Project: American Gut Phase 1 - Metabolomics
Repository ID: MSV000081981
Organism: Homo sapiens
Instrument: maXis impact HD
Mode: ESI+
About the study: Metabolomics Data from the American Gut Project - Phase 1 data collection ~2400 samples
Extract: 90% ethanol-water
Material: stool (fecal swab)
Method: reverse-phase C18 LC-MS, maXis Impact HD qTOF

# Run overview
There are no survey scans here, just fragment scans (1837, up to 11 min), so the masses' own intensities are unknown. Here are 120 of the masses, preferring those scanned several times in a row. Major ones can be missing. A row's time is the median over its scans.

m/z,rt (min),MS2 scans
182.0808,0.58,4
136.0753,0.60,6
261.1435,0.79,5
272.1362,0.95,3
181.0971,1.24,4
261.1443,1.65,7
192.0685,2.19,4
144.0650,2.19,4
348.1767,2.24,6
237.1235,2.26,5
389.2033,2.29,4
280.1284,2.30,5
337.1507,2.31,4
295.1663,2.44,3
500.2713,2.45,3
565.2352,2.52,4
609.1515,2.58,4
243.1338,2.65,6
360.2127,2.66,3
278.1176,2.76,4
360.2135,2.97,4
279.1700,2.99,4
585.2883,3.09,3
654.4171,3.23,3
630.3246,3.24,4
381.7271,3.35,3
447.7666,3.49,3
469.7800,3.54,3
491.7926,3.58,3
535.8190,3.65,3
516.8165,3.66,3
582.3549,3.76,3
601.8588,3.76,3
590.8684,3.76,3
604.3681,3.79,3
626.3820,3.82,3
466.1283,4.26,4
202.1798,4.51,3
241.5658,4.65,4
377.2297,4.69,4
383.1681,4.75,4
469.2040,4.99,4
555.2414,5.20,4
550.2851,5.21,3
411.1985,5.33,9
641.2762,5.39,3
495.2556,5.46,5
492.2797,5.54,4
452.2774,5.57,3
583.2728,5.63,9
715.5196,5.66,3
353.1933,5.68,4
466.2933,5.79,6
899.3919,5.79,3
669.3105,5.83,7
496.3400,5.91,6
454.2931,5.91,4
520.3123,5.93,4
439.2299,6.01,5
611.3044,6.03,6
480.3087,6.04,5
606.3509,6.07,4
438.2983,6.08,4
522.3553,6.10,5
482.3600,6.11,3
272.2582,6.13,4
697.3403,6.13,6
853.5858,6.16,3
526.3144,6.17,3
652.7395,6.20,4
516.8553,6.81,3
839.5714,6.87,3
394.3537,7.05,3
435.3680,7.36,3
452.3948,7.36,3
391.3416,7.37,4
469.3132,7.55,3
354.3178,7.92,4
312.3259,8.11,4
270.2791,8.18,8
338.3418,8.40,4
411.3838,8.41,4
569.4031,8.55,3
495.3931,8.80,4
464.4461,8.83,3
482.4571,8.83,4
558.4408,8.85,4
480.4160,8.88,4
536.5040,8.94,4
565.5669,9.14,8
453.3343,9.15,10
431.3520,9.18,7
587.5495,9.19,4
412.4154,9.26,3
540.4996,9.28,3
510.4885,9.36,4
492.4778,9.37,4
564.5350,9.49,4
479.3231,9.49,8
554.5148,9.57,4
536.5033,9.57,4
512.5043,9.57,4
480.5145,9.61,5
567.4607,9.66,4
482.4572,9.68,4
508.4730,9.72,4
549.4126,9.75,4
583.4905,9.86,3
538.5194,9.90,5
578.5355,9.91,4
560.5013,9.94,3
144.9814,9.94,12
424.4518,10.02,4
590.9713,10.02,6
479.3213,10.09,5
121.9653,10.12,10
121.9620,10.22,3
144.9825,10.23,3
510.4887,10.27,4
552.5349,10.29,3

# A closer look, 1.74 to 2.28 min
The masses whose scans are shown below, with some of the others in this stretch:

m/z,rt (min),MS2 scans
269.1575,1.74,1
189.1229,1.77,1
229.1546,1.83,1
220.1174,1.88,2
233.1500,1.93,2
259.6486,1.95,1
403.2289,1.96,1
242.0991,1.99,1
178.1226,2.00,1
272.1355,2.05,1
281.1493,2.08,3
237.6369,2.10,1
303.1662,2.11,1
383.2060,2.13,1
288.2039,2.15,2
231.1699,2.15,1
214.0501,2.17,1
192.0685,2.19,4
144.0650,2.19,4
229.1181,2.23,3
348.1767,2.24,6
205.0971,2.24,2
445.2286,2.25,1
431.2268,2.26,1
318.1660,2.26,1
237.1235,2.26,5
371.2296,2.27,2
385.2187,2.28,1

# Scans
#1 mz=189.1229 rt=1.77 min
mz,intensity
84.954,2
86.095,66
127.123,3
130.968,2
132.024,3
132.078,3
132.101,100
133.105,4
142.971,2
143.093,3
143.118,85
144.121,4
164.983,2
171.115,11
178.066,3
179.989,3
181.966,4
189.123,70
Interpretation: C8H17N2O3+; most likely C8H16N2O3 as [M+H]+. No structure assigned. Class: Carboxylic acids and derivatives.
Candidates for C8H16N2O3 [M+H]+, with the chance of each:
- Gly-Ile, CCC(C)C(NC(=O)CN)C(=O)O (0.15)
- Gly-Leu, CC(C)CC(NC(=O)CN)C(=O)O (0.12)
- not listed (0.73)
Fragment ions:
- m/z 189.123 precursor
- m/z 143.118 C7H15N2O+ (CH2O2 lost)
- m/z 132.101 C6H14NO2+ (C2H3NO lost)
- m/z 86.095 C5H12N+

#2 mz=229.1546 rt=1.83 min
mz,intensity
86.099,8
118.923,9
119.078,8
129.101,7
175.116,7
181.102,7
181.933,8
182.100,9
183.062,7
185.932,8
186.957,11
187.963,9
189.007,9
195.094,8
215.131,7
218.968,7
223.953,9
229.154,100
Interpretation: The ion is C11H21N2O3+. This scan alone may not settle the call.

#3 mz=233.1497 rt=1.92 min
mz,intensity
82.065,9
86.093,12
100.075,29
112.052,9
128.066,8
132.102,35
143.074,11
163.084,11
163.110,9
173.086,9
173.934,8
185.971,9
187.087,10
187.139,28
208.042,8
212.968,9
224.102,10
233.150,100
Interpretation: C10H21N2O4+; most likely C10H20N2O4 as [M+H]+. No structure assigned.

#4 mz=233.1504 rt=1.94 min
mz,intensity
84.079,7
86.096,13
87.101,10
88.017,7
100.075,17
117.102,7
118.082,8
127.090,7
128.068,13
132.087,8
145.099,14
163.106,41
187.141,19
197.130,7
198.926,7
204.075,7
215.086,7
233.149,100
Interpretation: C10H21N2O4+; most likely C10H20N2O4 as [M+H]+. No structure assigned.

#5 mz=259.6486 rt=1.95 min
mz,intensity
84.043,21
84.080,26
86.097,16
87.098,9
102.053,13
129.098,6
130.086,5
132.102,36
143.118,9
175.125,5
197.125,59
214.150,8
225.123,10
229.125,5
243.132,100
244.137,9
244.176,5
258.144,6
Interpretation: No annotation.

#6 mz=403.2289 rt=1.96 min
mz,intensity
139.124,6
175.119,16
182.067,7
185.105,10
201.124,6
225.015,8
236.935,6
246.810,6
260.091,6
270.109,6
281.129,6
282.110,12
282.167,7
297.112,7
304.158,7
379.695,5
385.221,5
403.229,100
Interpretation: No annotation.

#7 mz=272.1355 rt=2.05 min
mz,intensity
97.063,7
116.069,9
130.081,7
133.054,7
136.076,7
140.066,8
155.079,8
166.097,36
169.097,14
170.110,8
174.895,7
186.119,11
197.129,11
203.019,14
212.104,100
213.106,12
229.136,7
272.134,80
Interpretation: Low-mass fragments fit 136.076 C8H10NO+.

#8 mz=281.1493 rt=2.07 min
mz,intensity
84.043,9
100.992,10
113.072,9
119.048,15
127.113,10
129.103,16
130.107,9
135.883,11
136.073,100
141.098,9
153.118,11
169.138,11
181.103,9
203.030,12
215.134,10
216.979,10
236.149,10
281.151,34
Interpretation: C14H21N2O4+; most likely C14H20N2O4 as [M+H]+. No structure assigned. Class: Carboxylic acids and derivatives.
Fragment ions:
- m/z 281.151 precursor
- m/z 119.048 C8H7O+

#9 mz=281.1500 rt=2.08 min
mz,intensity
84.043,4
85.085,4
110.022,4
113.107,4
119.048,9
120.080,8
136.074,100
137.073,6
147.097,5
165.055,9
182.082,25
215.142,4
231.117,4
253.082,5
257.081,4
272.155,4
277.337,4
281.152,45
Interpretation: The ion is C14H21N2O4+. This scan alone may not settle the call.

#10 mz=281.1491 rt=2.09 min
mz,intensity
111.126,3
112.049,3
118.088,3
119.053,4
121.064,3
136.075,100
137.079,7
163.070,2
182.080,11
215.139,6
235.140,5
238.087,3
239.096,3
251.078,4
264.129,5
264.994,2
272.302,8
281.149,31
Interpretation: [M+H]+ of C14H20N2O4; a weak lead is Tyrosyl-Valine, CC(C)C(NC(=O)C(N)Cc1ccc(O)cc1)C(=O)O or something close to it. Class: Carboxylic acids and derivatives.
Candidates for C14H20N2O4 [M+H]+, with the chance of each:
- Tyrosyl-Valine, CC(C)C(NC(=O)C(N)Cc1ccc(O)cc1)C(=O)O (0.10)
- CCCC(NC(=O)C(N)Cc1ccc(O)cc1)C(=O)O (in silico) (0.04)
- not listed (0.86)
Fragment ions:
- m/z 281.149 precursor
- m/z 215.139 C10H19N2O3+ (C4H2O lost)
- m/z 182.080 C9H12NO3+ (C5H9NO lost)
- m/z 136.075 C8H10NO+

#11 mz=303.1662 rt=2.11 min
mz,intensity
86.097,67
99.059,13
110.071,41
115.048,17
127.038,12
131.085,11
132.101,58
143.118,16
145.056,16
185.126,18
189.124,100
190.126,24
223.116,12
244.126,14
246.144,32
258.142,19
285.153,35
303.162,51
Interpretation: Candidate ion formulas, none certain: C12H23N4O5+, score 0.22. Low-mass fragments fit 143.118 C7H15N2O+, 131.085 C10H11+, 86.097 C5H12N+.

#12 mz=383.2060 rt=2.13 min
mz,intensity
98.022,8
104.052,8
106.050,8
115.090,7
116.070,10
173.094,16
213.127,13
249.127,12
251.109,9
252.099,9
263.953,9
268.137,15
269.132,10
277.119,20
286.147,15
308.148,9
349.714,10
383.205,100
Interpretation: Low-mass fragments fit 116.070 C5H10NO2+, 106.050 C3H8NO3+.

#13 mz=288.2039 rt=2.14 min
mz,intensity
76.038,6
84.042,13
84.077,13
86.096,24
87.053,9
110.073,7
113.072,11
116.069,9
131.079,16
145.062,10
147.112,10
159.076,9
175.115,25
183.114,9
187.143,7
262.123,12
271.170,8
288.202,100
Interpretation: Low-mass fragments fit 147.112 C6H15N2O2+, 113.072 C5H9N2O+, 86.096 C5H12N+, 76.038 C2H6NO2+.

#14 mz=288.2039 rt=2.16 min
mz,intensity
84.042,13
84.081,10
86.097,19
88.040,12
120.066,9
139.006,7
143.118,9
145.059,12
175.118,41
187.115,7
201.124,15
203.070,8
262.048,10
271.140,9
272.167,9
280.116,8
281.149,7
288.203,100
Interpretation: Low-mass fragments fit 143.118 C7H15N2O+, 88.040 C3H6NO2+, 86.097 C5H12N+, 84.081 C5H10N+.

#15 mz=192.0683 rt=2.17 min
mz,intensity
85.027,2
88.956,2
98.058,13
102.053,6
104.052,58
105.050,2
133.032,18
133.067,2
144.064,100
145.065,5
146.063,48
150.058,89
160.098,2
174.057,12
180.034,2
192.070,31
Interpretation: Level 2: N-acetyl-dl-methionine | C7H13NO3S | [M+H]+ | CSCCC(NC(C)=O)C(=O)O Could also be CCCC(=O)NC(CS)C(=O)O. Belongs to Carboxylic acids and derivatives.
Fragment ions:
- m/z 192.070 precursor
- m/z 174.057 C7H12NO2S+ (H2O lost)
- m/z 150.058 C5H12NO2S+ (C2H2O lost)
- m/z 146.063 C6H12NOS+ (CH2O2 lost)
- m/z 144.064 C6H10NO3+ (CH4S lost)
- m/z 133.067 C6H13OS+ (CHNO2 lost)
- m/z 133.032 C5H9O2S+ (C2H5NO lost)
- m/z 104.052 C4H10NS+ (C3H4O3 lost)

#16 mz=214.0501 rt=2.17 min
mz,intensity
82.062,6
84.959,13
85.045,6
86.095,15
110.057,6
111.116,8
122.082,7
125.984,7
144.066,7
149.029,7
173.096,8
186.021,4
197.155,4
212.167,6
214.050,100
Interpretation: Elutes with scan 15, and together they fit one molecule, C7H13NO3S, as [M+H]+ there and [M+Na]+ here. That would make the ion C7H13NNaO3S+.

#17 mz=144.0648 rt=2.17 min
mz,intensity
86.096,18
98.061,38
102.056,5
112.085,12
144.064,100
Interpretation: Best ion formula, uncertain: C6H10NO3+. This scan alone may not settle the call.

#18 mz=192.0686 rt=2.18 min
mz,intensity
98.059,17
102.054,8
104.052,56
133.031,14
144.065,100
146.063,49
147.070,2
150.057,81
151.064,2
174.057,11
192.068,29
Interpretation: Neutral formula C7H13NO3S ([M+H]+); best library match N-acetyl-dl-methionine, SMILES CSCCC(NC(C)=O)C(=O)O. Alternative with the same formula: CCCC(=O)NC(CS)C(=O)O. (Organic acids and derivatives > Carboxylic acids and derivatives).
Fragment ions:
- m/z 192.068 precursor
- m/z 174.057 C7H12NO2S+ (H2O lost)
- m/z 150.057 C5H12NO2S+ (C2H2O lost)
- m/z 146.063 C6H12NOS+ (CH2O2 lost)
- m/z 144.065 C6H10NO3+ (CH4S lost)
- m/z 133.031 C5H9O2S+ (C2H5NO lost)
- m/z 104.052 C4H10NS+ (C3H4O3 lost)
- m/z 102.054 C4H8NO2+ (C3H6OS lost)
- m/z 98.059 C5H8NO+ (C2H6O2S lost)

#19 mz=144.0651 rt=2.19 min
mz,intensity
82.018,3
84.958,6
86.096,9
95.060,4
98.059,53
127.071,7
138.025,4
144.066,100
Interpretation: The ion is C6H10NO3+. May be an in-source fragment.
Fragment ions:
- m/z 144.066 precursor
- m/z 98.059 C5H8NO+ (CH2O2 lost)

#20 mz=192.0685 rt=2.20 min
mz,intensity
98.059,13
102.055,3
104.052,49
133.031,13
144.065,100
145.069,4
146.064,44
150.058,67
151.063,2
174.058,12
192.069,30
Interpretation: C7H13NO3S, seen as [M+H]+. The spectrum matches N-acetyl-dl-methionine, C(CCSC)(NC(C)=O)C(=O)O (MSI level 2). (Carboxylic acids and derivatives).
Fragment ions:
- m/z 192.069 precursor
- m/z 174.058 C7H12NO2S+ (H2O lost)
- m/z 150.058 C5H12NO2S+ (C2H2O lost)
- m/z 146.064 C6H12NOS+ (CH2O2 lost)
- m/z 144.065 C6H10NO3+ (CH4S lost)
- m/z 133.031 C5H9O2S+ (C2H5NO lost)
- m/z 104.052 C4H10NS+ (C3H4O3 lost)
- m/z 102.055 C4H8NO2+ (C3H6OS lost)
- m/z 98.059 C5H8NO+ (C2H6O2S lost)

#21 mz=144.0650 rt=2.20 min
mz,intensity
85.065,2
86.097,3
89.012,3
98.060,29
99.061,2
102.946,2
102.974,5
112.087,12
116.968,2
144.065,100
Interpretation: C6H10NO3+; most likely C6H9NO3 as [M+H]+. No structure assigned. This scan alone may not settle the call.
Fragment ions:
- m/z 144.065 precursor
- m/z 98.060 C5H8NO+ (CH2O2 lost)
- m/z 85.065 C5H9O+ (CHNO2 lost)

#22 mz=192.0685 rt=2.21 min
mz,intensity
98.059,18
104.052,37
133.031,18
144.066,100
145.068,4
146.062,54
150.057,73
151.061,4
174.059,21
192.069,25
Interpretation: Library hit: N-acetyl-dl-methionine; C7H13NO3S; [M+H]+; S(C)CCC(NC(C)=O)C(=O)O. Belongs to Organic acids and derivatives / Carboxylic acids and derivatives.
Fragment ions:
- m/z 192.069 precursor
- m/z 150.057 C5H12NO2S+ (C2H2O lost)
- m/z 146.062 C6H12NOS+ (CH2O2 lost)
- m/z 144.066 C6H10NO3+ (CH4S lost)
- m/z 133.031 C5H9O2S+ (C2H5NO lost)
- m/z 104.052 C4H10NS+ (C3H4O3 lost)
- m/z 98.059 C5H8NO+ (C2H6O2S lost)

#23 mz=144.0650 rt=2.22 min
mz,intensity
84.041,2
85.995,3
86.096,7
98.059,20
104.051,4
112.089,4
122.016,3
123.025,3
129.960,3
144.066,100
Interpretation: Best ion formula, uncertain: C6H10NO3+. This scan alone may not settle the call.

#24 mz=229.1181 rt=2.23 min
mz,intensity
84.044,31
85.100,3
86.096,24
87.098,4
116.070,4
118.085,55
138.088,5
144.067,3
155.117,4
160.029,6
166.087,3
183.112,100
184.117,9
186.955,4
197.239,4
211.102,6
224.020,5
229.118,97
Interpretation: Tentative: Pyroglutamylvaline (C10H16N2O4, [M+H]+), CC(C)C(NC(=O)C1CCC(=O)N1)C(=O)O, or a close isomer. Compound class: Organic acids and derivatives / Carboxylic acids and derivatives.
Fragment ions:
- m/z 229.118 precursor
- m/z 183.112 C9H15N2O2+ (CH2O2 lost)
- m/z 155.117 C8H15N2O+ (C2H2O3 lost)
- m/z 118.085 C5H12NO2+
- m/z 116.070 C5H10NO2+
- m/z 86.096 C5H12N+
- m/z 84.044 C4H6NO+

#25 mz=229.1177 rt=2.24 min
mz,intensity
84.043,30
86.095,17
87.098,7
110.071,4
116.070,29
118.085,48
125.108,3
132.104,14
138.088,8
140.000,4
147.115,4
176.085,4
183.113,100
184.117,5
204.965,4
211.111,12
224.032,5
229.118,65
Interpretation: [M+H]+ of C10H16N2O4; a weak lead is Pyroglutamylvaline, CC(C)C(NC(=O)C1CCC(=O)N1)C(=O)O or something close to it. Class: Carboxylic acids and derivatives. This scan alone may not settle the call.
Candidates for C10H16N2O4 [M+H]+, with the chance of each:
- Pyroglutamylvaline, CC(C)C(NC(=O)C1CCC(=O)N1)C(=O)O (0.39)
- not listed (0.61)
Fragment ions:
- m/z 229.118 precursor
- m/z 183.113 C9H15N2O2+ (CH2O2 lost)
- m/z 118.085 C5H12NO2+
- m/z 116.070 C5H10NO2+
- m/z 84.043 C4H6NO+

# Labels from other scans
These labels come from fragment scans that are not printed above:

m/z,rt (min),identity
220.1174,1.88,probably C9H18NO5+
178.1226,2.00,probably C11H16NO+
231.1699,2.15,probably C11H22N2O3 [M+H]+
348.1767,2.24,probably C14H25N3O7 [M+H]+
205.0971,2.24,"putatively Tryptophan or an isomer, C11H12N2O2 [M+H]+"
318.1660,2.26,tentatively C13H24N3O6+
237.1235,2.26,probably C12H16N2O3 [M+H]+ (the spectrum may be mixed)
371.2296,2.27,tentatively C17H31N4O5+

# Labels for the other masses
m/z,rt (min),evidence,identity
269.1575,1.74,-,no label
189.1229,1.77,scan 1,probably C8H16N2O3 [M+H]+
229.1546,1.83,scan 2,probably C11H21N2O3+
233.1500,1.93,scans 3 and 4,probably C10H20N2O4 [M+H]+
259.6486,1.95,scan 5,no label
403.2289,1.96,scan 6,no label
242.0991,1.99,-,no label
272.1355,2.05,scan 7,no label
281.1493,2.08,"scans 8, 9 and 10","tentatively Tyrosyl-Valine or an isomer, C14H20N2O4 [M+H]+"
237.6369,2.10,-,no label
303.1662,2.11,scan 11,no label
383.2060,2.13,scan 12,no label
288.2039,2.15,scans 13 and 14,no label
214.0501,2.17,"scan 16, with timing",probably [M+Na]+ of the molecule that gives 192.0685 (putatively N-acetyl-dl-methionine or an isomer)
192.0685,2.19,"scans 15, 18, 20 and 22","putatively N-acetyl-dl-methionine or an isomer, C7H13NO3S [M+H]+"
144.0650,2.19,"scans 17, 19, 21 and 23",probably C6H9NO3 [M+H]+
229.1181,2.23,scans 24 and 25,"tentatively Pyroglutamylvaline or an isomer, C10H16N2O4 [M+H]+"
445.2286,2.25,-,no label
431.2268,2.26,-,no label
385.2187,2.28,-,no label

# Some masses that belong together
- At 2.19 min, 2 masses probably come from one molecule, putatively N-acetyl-dl-methionine or an isomer (C7H13NO3S): 192.0685 [M+H]+ and 214.0501 [M+Na]+.